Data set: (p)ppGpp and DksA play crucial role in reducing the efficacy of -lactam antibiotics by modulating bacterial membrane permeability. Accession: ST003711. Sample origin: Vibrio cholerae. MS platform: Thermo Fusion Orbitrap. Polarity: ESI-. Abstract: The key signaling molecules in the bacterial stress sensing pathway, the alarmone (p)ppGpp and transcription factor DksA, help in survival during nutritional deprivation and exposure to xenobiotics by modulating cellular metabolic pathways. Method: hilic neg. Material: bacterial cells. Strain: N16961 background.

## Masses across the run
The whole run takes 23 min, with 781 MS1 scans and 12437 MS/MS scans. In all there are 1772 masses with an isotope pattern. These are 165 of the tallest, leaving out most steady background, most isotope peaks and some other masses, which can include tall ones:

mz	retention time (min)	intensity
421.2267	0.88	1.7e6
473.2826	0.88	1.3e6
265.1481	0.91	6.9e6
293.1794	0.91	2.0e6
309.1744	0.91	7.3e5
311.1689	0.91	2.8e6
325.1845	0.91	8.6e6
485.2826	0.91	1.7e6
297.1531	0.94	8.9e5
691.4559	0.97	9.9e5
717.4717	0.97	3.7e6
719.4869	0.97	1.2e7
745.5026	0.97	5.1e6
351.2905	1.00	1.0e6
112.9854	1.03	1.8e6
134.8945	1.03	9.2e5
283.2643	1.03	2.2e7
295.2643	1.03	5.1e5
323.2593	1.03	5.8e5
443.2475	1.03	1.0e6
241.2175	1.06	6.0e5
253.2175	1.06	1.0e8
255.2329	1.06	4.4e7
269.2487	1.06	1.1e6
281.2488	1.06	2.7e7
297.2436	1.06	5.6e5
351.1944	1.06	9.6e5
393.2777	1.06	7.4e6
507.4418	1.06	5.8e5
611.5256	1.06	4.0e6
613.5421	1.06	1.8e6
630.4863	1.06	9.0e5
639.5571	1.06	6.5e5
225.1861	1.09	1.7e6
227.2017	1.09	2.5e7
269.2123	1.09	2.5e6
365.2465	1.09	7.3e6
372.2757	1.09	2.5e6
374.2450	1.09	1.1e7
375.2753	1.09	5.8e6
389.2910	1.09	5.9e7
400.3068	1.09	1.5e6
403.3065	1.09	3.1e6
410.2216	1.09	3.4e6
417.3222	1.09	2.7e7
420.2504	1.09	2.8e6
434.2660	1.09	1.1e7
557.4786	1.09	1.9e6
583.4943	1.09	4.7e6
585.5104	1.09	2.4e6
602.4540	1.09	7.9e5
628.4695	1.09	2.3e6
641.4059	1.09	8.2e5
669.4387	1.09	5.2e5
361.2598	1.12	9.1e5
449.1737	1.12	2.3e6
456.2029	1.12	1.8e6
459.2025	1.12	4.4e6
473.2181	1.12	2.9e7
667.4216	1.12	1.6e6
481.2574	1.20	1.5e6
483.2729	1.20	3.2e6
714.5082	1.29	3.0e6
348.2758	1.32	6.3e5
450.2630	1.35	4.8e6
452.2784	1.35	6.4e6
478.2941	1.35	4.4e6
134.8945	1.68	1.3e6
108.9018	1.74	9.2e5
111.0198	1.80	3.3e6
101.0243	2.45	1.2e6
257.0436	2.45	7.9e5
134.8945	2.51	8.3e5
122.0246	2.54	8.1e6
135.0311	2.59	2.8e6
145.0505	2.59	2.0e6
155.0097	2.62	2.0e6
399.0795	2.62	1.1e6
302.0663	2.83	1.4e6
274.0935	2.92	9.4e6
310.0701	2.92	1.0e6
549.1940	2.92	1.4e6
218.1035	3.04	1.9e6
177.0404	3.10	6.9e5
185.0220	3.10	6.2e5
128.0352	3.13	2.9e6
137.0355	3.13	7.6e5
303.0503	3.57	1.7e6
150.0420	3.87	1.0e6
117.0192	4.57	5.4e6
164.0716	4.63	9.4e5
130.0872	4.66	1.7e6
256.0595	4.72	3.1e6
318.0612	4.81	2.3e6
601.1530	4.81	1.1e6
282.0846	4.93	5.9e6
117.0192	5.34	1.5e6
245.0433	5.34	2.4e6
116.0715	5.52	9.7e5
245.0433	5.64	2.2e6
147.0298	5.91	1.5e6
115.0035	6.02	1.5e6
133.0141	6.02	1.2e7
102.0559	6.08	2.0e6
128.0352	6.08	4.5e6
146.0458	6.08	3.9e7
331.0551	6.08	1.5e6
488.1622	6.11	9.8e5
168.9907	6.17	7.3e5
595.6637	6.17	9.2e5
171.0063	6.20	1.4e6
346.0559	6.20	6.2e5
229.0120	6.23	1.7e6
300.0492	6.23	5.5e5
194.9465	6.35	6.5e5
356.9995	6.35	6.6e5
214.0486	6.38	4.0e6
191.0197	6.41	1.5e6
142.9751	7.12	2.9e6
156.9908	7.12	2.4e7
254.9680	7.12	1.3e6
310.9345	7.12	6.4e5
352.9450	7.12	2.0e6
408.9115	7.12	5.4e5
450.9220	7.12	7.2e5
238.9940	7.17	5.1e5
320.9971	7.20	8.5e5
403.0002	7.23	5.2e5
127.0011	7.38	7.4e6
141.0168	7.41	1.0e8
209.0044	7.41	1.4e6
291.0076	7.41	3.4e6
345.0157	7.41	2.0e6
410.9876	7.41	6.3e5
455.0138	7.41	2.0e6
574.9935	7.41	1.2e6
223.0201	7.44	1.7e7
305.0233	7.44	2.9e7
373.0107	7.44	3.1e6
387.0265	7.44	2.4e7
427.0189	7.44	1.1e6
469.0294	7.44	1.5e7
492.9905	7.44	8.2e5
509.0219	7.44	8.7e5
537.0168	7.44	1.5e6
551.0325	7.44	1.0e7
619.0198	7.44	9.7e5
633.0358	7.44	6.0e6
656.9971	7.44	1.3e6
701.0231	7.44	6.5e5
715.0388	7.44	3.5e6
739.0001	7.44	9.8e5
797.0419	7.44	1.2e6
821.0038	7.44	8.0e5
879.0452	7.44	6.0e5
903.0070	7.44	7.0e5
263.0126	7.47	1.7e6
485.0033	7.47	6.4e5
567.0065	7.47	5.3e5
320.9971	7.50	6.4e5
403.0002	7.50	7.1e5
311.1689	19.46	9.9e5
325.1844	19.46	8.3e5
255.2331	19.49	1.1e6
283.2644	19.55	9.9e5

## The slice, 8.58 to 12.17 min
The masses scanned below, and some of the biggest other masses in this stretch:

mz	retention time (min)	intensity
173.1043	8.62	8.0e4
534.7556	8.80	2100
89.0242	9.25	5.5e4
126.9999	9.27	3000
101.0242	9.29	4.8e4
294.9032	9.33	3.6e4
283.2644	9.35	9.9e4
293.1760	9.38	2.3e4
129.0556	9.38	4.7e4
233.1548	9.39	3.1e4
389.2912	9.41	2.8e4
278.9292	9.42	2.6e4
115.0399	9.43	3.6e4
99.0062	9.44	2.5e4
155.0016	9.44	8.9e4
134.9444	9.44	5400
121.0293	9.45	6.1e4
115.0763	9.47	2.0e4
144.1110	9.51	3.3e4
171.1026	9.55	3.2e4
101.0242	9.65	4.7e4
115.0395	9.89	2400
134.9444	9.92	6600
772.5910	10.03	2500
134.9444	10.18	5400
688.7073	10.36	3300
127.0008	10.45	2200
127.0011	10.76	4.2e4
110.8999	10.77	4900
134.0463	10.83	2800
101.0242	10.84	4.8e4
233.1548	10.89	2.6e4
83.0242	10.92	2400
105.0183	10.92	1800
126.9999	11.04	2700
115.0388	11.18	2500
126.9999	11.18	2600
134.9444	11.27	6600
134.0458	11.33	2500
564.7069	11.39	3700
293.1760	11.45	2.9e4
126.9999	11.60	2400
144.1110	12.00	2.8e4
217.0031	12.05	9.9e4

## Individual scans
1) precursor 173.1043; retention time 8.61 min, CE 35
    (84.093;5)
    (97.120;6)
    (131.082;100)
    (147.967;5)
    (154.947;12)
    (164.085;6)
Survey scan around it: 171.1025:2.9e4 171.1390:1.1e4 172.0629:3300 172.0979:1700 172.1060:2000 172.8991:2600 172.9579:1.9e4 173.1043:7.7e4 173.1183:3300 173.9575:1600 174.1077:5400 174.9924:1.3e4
Likely formula C6H14N4O2 ([M-H]-, ion C6H13N4O2-).
Peak assignments:
131.082 C5H11N2O2- (CH2N2 lost)
Chance of each structure for C6H14N4O2 [M-H]-:
Arginine, NC(N)=NCCCC(N)C(=O)O (13%)
none of these (87%)

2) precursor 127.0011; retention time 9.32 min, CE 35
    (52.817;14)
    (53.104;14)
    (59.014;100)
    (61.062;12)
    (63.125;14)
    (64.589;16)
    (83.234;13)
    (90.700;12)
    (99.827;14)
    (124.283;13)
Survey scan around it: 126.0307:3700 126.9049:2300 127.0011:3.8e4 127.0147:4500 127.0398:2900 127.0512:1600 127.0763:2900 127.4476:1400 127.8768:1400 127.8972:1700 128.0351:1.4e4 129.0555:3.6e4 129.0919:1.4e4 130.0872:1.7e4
Ion formula C3H4NaO4-; adduct and structure open. This ion alone may not settle the call. Some main peaks are unassigned, so the spectrum may be mixed.

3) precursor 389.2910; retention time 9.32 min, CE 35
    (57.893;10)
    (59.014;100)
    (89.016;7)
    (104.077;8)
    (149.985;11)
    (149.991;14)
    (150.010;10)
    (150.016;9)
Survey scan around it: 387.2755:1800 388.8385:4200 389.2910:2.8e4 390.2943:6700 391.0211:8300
Tentative composition C21H41O6-.
Peak assignments:
59.014 C2H3O2-

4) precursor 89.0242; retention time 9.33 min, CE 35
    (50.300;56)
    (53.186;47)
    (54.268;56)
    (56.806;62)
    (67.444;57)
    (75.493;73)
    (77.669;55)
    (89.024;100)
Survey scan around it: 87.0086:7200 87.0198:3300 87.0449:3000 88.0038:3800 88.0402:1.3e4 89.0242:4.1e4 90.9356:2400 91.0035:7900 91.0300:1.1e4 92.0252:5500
Ion formula C3H5O3-; adduct and structure open. This scan alone may not settle the call. Some main peaks are unassigned, so the spectrum may be mixed.

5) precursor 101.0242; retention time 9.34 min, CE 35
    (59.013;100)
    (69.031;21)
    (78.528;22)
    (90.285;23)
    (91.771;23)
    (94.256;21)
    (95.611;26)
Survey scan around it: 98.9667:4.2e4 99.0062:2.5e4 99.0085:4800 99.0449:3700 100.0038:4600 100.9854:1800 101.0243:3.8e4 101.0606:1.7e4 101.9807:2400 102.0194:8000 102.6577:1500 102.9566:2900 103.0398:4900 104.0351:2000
Ion formula C4H5O3-; adduct and structure open. This scan alone may not settle the call. Some main peaks are unassigned, so the spectrum may be mixed.

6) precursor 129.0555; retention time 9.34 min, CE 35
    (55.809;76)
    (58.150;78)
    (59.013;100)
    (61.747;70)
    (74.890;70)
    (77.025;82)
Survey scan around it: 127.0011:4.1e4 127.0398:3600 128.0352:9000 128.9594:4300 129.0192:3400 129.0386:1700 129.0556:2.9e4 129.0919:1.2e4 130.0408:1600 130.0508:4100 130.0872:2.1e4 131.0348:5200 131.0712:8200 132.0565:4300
Tentative composition C6H9O3-. Some main peaks are unassigned, so the spectrum may be mixed.

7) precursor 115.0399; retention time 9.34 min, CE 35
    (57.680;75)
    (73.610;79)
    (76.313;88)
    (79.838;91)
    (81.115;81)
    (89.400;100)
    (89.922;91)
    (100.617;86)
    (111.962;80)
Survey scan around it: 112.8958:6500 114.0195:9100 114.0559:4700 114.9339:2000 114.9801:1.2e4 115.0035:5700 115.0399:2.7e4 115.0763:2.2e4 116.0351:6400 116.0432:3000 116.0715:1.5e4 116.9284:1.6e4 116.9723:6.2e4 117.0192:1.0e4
Ion formula C5H7O3-; adduct and structure open. This scan alone may not settle the call. Some main peaks are unassigned, so the spectrum may be mixed. The spectrum may be mixed.

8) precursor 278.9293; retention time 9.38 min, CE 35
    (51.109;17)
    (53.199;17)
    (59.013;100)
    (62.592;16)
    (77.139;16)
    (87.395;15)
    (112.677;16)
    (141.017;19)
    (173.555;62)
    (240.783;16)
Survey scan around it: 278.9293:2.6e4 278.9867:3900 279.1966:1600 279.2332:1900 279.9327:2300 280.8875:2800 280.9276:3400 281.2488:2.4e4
Reads as salt cluster ion (C4H6O8ClNaK-). This scan alone may not settle the call.

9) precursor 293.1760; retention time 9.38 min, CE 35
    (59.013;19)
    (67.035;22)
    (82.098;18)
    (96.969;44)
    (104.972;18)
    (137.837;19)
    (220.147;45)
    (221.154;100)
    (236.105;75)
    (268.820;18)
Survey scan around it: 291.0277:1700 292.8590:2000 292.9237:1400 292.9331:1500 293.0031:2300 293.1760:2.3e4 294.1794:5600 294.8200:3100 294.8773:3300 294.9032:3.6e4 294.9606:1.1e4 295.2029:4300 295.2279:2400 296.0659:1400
Ion formula C17H25O4-; adduct and structure open. This scan alone may not settle the call.
Peak assignments:
59.013 C2H3O2-
220.147 C14H20O2-•
221.154 C14H21O2- (C3H4O2 lost)
236.105 C13H16O4-•

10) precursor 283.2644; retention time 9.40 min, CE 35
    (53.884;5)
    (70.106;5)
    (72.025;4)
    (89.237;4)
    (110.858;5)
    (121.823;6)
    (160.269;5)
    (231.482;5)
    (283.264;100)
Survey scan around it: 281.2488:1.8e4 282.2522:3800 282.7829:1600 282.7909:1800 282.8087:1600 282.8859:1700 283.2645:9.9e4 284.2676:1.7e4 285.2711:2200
Ion formula C18H35O2-; adduct and structure open. This scan alone may not settle the call.

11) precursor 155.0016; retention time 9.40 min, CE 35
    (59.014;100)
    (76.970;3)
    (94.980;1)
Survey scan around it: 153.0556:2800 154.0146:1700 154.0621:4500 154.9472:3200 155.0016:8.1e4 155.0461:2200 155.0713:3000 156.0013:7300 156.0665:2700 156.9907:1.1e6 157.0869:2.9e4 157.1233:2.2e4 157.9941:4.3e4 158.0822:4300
Tentative composition C3H7O5S-. The call may need more than this one scan.
Peak assignments:
59.014 C2H3O2- (CH4O3S lost)
Chance of each structure for C3H8O5S [M-H]-:
LLQ, O=S(=O)(O)CC(O)CO (45%)
2,2-dihydroxypropane-1-sulfonic acid, CC(O)(O)CS(=O)(=O)O (3%)
none of these (52%)

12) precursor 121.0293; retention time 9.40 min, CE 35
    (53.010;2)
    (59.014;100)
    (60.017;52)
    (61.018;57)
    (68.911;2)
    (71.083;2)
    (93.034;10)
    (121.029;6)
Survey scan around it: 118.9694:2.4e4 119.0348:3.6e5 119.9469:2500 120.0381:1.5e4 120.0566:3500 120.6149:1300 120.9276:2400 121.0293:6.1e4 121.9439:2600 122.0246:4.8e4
Likely formula C7H6O2 ([M-H]-, ion C7H5O2-). Some main peaks are unassigned, so the spectrum may be mixed.

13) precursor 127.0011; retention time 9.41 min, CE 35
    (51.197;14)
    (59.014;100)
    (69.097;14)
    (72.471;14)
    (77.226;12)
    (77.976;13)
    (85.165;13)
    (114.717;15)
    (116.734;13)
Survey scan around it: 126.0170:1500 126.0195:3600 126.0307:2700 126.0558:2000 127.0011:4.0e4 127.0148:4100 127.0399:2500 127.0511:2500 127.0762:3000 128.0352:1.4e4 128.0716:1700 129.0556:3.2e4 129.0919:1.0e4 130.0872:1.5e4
Tentative composition C3H4NaO4-. This ion alone may not settle the call. Some main peaks are unassigned, so the spectrum may be mixed.

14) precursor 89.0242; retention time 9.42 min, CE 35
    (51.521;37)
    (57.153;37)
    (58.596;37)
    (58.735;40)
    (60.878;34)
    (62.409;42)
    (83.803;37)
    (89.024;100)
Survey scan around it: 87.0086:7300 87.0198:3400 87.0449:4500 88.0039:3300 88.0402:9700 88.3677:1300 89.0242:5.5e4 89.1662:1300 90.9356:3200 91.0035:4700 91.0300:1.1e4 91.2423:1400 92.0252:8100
Tentative composition C3H5O3-. This scan alone may not settle the call. Some main peaks are unassigned, so the spectrum may be mixed.

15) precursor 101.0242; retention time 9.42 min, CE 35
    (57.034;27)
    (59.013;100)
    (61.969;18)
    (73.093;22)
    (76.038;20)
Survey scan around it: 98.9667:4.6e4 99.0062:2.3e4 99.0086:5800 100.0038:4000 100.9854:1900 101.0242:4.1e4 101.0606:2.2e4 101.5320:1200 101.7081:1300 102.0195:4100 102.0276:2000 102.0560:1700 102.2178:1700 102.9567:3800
Tentative composition C4H5O3-.
Peak assignments:
57.034 C3H5O- (CO2 lost)
59.013 C2H3O2- (C2H2O lost)

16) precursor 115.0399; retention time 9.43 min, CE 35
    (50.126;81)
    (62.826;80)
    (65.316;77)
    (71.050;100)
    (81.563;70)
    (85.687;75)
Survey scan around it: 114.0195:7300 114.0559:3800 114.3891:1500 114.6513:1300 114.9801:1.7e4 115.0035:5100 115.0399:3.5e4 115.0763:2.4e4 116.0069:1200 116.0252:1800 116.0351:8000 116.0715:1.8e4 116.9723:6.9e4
Ion formula C5H7O3-; adduct and structure open. This scan alone may not settle the call. Some main peaks are unassigned, so the spectrum may be mixed. The spectrum may be mixed.

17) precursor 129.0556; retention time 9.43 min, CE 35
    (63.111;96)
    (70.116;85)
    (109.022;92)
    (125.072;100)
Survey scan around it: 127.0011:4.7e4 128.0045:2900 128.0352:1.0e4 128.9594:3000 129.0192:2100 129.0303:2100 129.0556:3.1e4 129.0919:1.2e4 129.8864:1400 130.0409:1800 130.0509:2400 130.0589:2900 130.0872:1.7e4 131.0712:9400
Tentative composition C6H9O3-. This scan alone may not settle the call. Some main peaks are unassigned, so the spectrum may be mixed.

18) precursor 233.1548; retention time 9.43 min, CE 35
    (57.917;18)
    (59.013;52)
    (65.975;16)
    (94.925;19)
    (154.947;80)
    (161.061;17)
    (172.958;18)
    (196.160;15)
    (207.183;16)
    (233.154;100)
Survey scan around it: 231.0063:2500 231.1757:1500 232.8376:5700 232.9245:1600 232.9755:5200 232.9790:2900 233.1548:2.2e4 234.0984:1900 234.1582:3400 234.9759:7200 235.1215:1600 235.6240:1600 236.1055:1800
Ion formula C15H21O2-; adduct and structure open. This scan alone may not settle the call.

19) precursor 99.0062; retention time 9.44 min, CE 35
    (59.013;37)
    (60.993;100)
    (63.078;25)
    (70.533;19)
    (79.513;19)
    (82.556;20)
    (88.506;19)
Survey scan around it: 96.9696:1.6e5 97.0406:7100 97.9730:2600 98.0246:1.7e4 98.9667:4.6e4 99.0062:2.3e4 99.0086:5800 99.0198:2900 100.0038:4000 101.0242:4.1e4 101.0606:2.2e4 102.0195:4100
Reads as salt cluster ion (C2H4O3Na-). This scan alone may not settle the call. The spectrum may be mixed.

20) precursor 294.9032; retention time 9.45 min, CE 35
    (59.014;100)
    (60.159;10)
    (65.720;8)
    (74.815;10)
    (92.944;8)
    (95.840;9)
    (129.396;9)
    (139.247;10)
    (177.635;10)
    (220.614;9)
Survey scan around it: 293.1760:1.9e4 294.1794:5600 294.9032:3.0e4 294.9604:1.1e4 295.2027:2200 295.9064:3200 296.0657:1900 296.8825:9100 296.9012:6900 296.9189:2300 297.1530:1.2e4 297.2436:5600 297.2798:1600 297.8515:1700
Reads as salt cluster ion (C4H6O8ClK2-). This scan alone may not settle the call.

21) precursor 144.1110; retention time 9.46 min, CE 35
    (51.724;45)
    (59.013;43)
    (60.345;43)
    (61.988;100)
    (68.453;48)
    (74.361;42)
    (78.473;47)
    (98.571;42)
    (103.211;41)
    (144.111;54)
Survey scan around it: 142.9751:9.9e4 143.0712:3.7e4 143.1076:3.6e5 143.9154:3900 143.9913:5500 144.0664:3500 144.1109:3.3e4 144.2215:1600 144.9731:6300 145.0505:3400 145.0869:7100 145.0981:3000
Tentative composition C8H15O2-. The selected precursor is its M+1 isotope peak.

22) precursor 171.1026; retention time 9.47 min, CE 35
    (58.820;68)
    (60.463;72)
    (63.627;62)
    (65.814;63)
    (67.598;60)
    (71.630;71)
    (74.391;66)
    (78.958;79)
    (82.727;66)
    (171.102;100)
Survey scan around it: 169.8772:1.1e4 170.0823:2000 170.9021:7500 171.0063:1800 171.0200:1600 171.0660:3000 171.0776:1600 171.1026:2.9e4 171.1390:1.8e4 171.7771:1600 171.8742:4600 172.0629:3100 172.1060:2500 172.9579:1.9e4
Tentative composition C9H15O3-. This scan alone may not settle the call. Some main peaks are unassigned, so the spectrum may be mixed. The spectrum may be mixed.

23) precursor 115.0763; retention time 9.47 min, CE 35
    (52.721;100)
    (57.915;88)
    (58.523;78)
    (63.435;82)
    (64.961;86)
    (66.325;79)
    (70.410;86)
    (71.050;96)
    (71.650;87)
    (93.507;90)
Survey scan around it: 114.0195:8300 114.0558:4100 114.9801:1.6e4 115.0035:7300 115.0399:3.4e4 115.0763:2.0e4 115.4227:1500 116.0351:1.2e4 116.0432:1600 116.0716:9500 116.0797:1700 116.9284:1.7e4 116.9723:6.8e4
Tentative composition C6H11O2-. Some main peaks are unassigned, so the spectrum may be mixed. The spectrum may be mixed.

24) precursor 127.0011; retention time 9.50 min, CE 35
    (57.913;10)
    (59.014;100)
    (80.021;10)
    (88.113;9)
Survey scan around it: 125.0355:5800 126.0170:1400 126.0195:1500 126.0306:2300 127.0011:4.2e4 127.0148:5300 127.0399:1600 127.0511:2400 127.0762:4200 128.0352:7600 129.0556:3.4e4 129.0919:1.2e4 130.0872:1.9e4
Likely formula C3H6O4 ([M+Na-2H]-, ion C3H4NaO4-). This ion alone may not settle the call.
Peak assignments:
59.014 C2H3O2- (CHNaO2 lost)

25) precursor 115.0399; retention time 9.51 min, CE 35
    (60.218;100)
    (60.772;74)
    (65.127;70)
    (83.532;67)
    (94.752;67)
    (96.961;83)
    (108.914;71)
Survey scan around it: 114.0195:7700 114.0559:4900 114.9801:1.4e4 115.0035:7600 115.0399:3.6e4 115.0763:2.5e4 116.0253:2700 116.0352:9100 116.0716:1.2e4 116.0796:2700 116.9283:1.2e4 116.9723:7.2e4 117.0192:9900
Ion formula C5H7O3-; adduct and structure open. This scan alone may not settle the call. Some main peaks are unassigned, so the spectrum may be mixed. The spectrum may be mixed.

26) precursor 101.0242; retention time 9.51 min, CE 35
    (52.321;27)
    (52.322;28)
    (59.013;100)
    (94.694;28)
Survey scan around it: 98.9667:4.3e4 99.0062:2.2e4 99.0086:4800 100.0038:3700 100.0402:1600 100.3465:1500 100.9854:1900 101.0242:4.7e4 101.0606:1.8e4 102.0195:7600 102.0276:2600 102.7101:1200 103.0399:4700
Ion formula C4H5O3-; adduct and structure open. This scan alone may not settle the call.
Peak assignments:
59.013 C2H3O2- (C2H2O lost)

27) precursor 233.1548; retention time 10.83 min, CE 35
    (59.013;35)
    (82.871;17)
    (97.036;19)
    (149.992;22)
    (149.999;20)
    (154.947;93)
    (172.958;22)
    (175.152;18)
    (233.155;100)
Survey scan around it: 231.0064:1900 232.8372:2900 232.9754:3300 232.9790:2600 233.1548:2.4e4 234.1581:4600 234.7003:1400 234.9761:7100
Tentative composition C15H21O2-. This scan alone may not settle the call. Some main peaks are unassigned, so the spectrum may be mixed.

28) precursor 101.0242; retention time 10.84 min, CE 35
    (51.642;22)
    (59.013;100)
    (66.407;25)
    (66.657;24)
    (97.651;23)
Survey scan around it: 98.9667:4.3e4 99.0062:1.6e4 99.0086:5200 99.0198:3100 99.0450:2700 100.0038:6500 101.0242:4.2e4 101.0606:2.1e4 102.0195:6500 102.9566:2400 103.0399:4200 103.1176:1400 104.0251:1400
Ion formula C4H5O3-; adduct and structure open. This scan alone may not settle the call.
Peak assignments:
59.013 C2H3O2- (C2H2O lost)

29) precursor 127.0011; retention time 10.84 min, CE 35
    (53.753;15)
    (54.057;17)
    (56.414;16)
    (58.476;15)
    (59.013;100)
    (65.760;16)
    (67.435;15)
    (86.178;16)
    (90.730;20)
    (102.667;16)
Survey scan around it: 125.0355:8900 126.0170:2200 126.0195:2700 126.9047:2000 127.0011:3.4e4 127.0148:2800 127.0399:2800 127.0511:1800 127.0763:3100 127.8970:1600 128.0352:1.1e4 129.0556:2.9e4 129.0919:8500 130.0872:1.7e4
Tentative composition C3H4NaO4-. This ion alone may not settle the call. Some main peaks are unassigned, so the spectrum may be mixed.

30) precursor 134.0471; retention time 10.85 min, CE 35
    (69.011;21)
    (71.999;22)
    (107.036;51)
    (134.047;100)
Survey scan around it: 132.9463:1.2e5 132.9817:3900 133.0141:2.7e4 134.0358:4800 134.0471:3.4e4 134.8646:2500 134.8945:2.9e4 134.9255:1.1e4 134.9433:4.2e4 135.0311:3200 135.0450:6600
Ion formula C5H4N5-; adduct and structure open.
Peak assignments:
107.036 C4H3N4- (HCN lost)
134.047 precursor

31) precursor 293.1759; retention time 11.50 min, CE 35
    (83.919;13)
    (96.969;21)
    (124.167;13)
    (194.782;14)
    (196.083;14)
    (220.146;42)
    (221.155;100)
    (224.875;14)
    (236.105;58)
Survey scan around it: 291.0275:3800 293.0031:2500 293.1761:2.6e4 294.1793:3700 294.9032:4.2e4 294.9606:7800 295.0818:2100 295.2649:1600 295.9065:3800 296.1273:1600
Ion formula C17H25O4-; adduct and structure open.
Peak assignments:
220.146 C14H20O2-•
221.155 C14H21O2- (C3H4O2 lost)
236.105 C13H16O4-•

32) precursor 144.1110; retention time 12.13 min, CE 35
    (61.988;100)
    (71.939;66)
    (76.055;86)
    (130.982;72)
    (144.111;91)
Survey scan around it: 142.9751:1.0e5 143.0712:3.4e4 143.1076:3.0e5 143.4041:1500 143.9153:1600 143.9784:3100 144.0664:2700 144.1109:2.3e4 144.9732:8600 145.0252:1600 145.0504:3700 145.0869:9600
Tentative composition C8H15O2-. The selected precursor is its M+1 isotope peak.

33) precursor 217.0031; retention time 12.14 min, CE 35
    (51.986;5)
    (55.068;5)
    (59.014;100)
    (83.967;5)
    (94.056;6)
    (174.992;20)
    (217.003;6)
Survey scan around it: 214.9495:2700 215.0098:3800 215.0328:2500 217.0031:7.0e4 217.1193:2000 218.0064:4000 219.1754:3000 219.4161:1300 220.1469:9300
Losses from the precursor: C2H2O to 174.992.

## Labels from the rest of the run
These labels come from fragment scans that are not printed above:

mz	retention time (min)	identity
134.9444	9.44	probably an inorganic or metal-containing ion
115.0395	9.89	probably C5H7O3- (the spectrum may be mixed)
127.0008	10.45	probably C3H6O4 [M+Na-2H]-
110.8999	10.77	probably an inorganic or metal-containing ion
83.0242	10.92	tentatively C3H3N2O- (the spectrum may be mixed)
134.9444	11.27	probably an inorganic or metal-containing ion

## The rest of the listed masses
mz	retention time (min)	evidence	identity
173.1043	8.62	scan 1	probably C6H14N4O2 [M-H]-
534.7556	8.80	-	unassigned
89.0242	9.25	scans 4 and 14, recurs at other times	probably C3H5O3- (the spectrum may be mixed) (perhaps background, or a peak's tail)
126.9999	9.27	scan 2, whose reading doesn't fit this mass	unassigned
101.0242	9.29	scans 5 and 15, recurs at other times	probably C4H5O3- (the spectrum may be mixed) (perhaps background, or a peak's tail)
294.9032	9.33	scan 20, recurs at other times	probably a salt cluster ion (perhaps background, or a peak's tail)
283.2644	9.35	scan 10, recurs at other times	probably C18H35O2- (perhaps background, or a peak's tail)
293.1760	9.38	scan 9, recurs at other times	probably C17H25O4- (perhaps background, or a peak's tail)
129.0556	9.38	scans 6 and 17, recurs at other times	tentatively C6H9O3- (the spectrum may be mixed) (perhaps background, or a peak's tail)
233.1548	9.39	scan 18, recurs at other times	probably C15H21O2- (perhaps background, or a peak's tail)
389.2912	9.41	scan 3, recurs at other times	tentatively C21H41O6- (perhaps background, or a peak's tail)
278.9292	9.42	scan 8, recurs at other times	probably a salt cluster ion (perhaps background, or a peak's tail)
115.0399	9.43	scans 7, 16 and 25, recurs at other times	probably C5H7O3- (the spectrum may be mixed) (perhaps background, or a peak's tail)
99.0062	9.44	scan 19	probably a salt cluster ion
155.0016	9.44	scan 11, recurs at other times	tentatively C3H7O5S- (perhaps background, or a peak's tail)
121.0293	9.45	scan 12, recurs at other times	probably C7H6O2 [M-H]- (the spectrum may be mixed) (perhaps background, or a peak's tail)
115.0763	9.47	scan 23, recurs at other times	tentatively C6H11O2- (the spectrum may be mixed) (perhaps background, or a peak's tail)
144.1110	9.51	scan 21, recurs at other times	perhaps an isotope peak of C8H15O2- (perhaps background, or a peak's tail)
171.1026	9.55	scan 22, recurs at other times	tentatively C9H15O3- (the spectrum may be mixed) (perhaps background, or a peak's tail)
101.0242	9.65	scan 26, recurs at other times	probably C4H5O3- (perhaps background, or a peak's tail)
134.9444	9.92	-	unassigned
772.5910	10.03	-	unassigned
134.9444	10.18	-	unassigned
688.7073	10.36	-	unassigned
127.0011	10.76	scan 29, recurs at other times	tentatively C3H4NaO4- (the spectrum may be mixed) (perhaps background, or a peak's tail)
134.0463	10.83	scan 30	C5H4N5-
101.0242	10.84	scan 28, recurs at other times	probably C4H5O3- (perhaps background, or a peak's tail)
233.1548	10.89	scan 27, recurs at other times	tentatively C15H21O2- (the spectrum may be mixed) (perhaps background, or a peak's tail)
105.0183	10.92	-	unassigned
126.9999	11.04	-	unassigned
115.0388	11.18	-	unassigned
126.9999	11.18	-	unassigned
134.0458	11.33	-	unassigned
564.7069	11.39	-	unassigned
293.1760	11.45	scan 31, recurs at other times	C17H25O4- (perhaps background, or a peak's tail)
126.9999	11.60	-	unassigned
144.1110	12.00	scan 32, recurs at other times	perhaps an isotope peak of C8H15O2- (perhaps background, or a peak's tail)
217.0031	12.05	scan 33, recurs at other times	unassigned (perhaps background, or a peak's tail)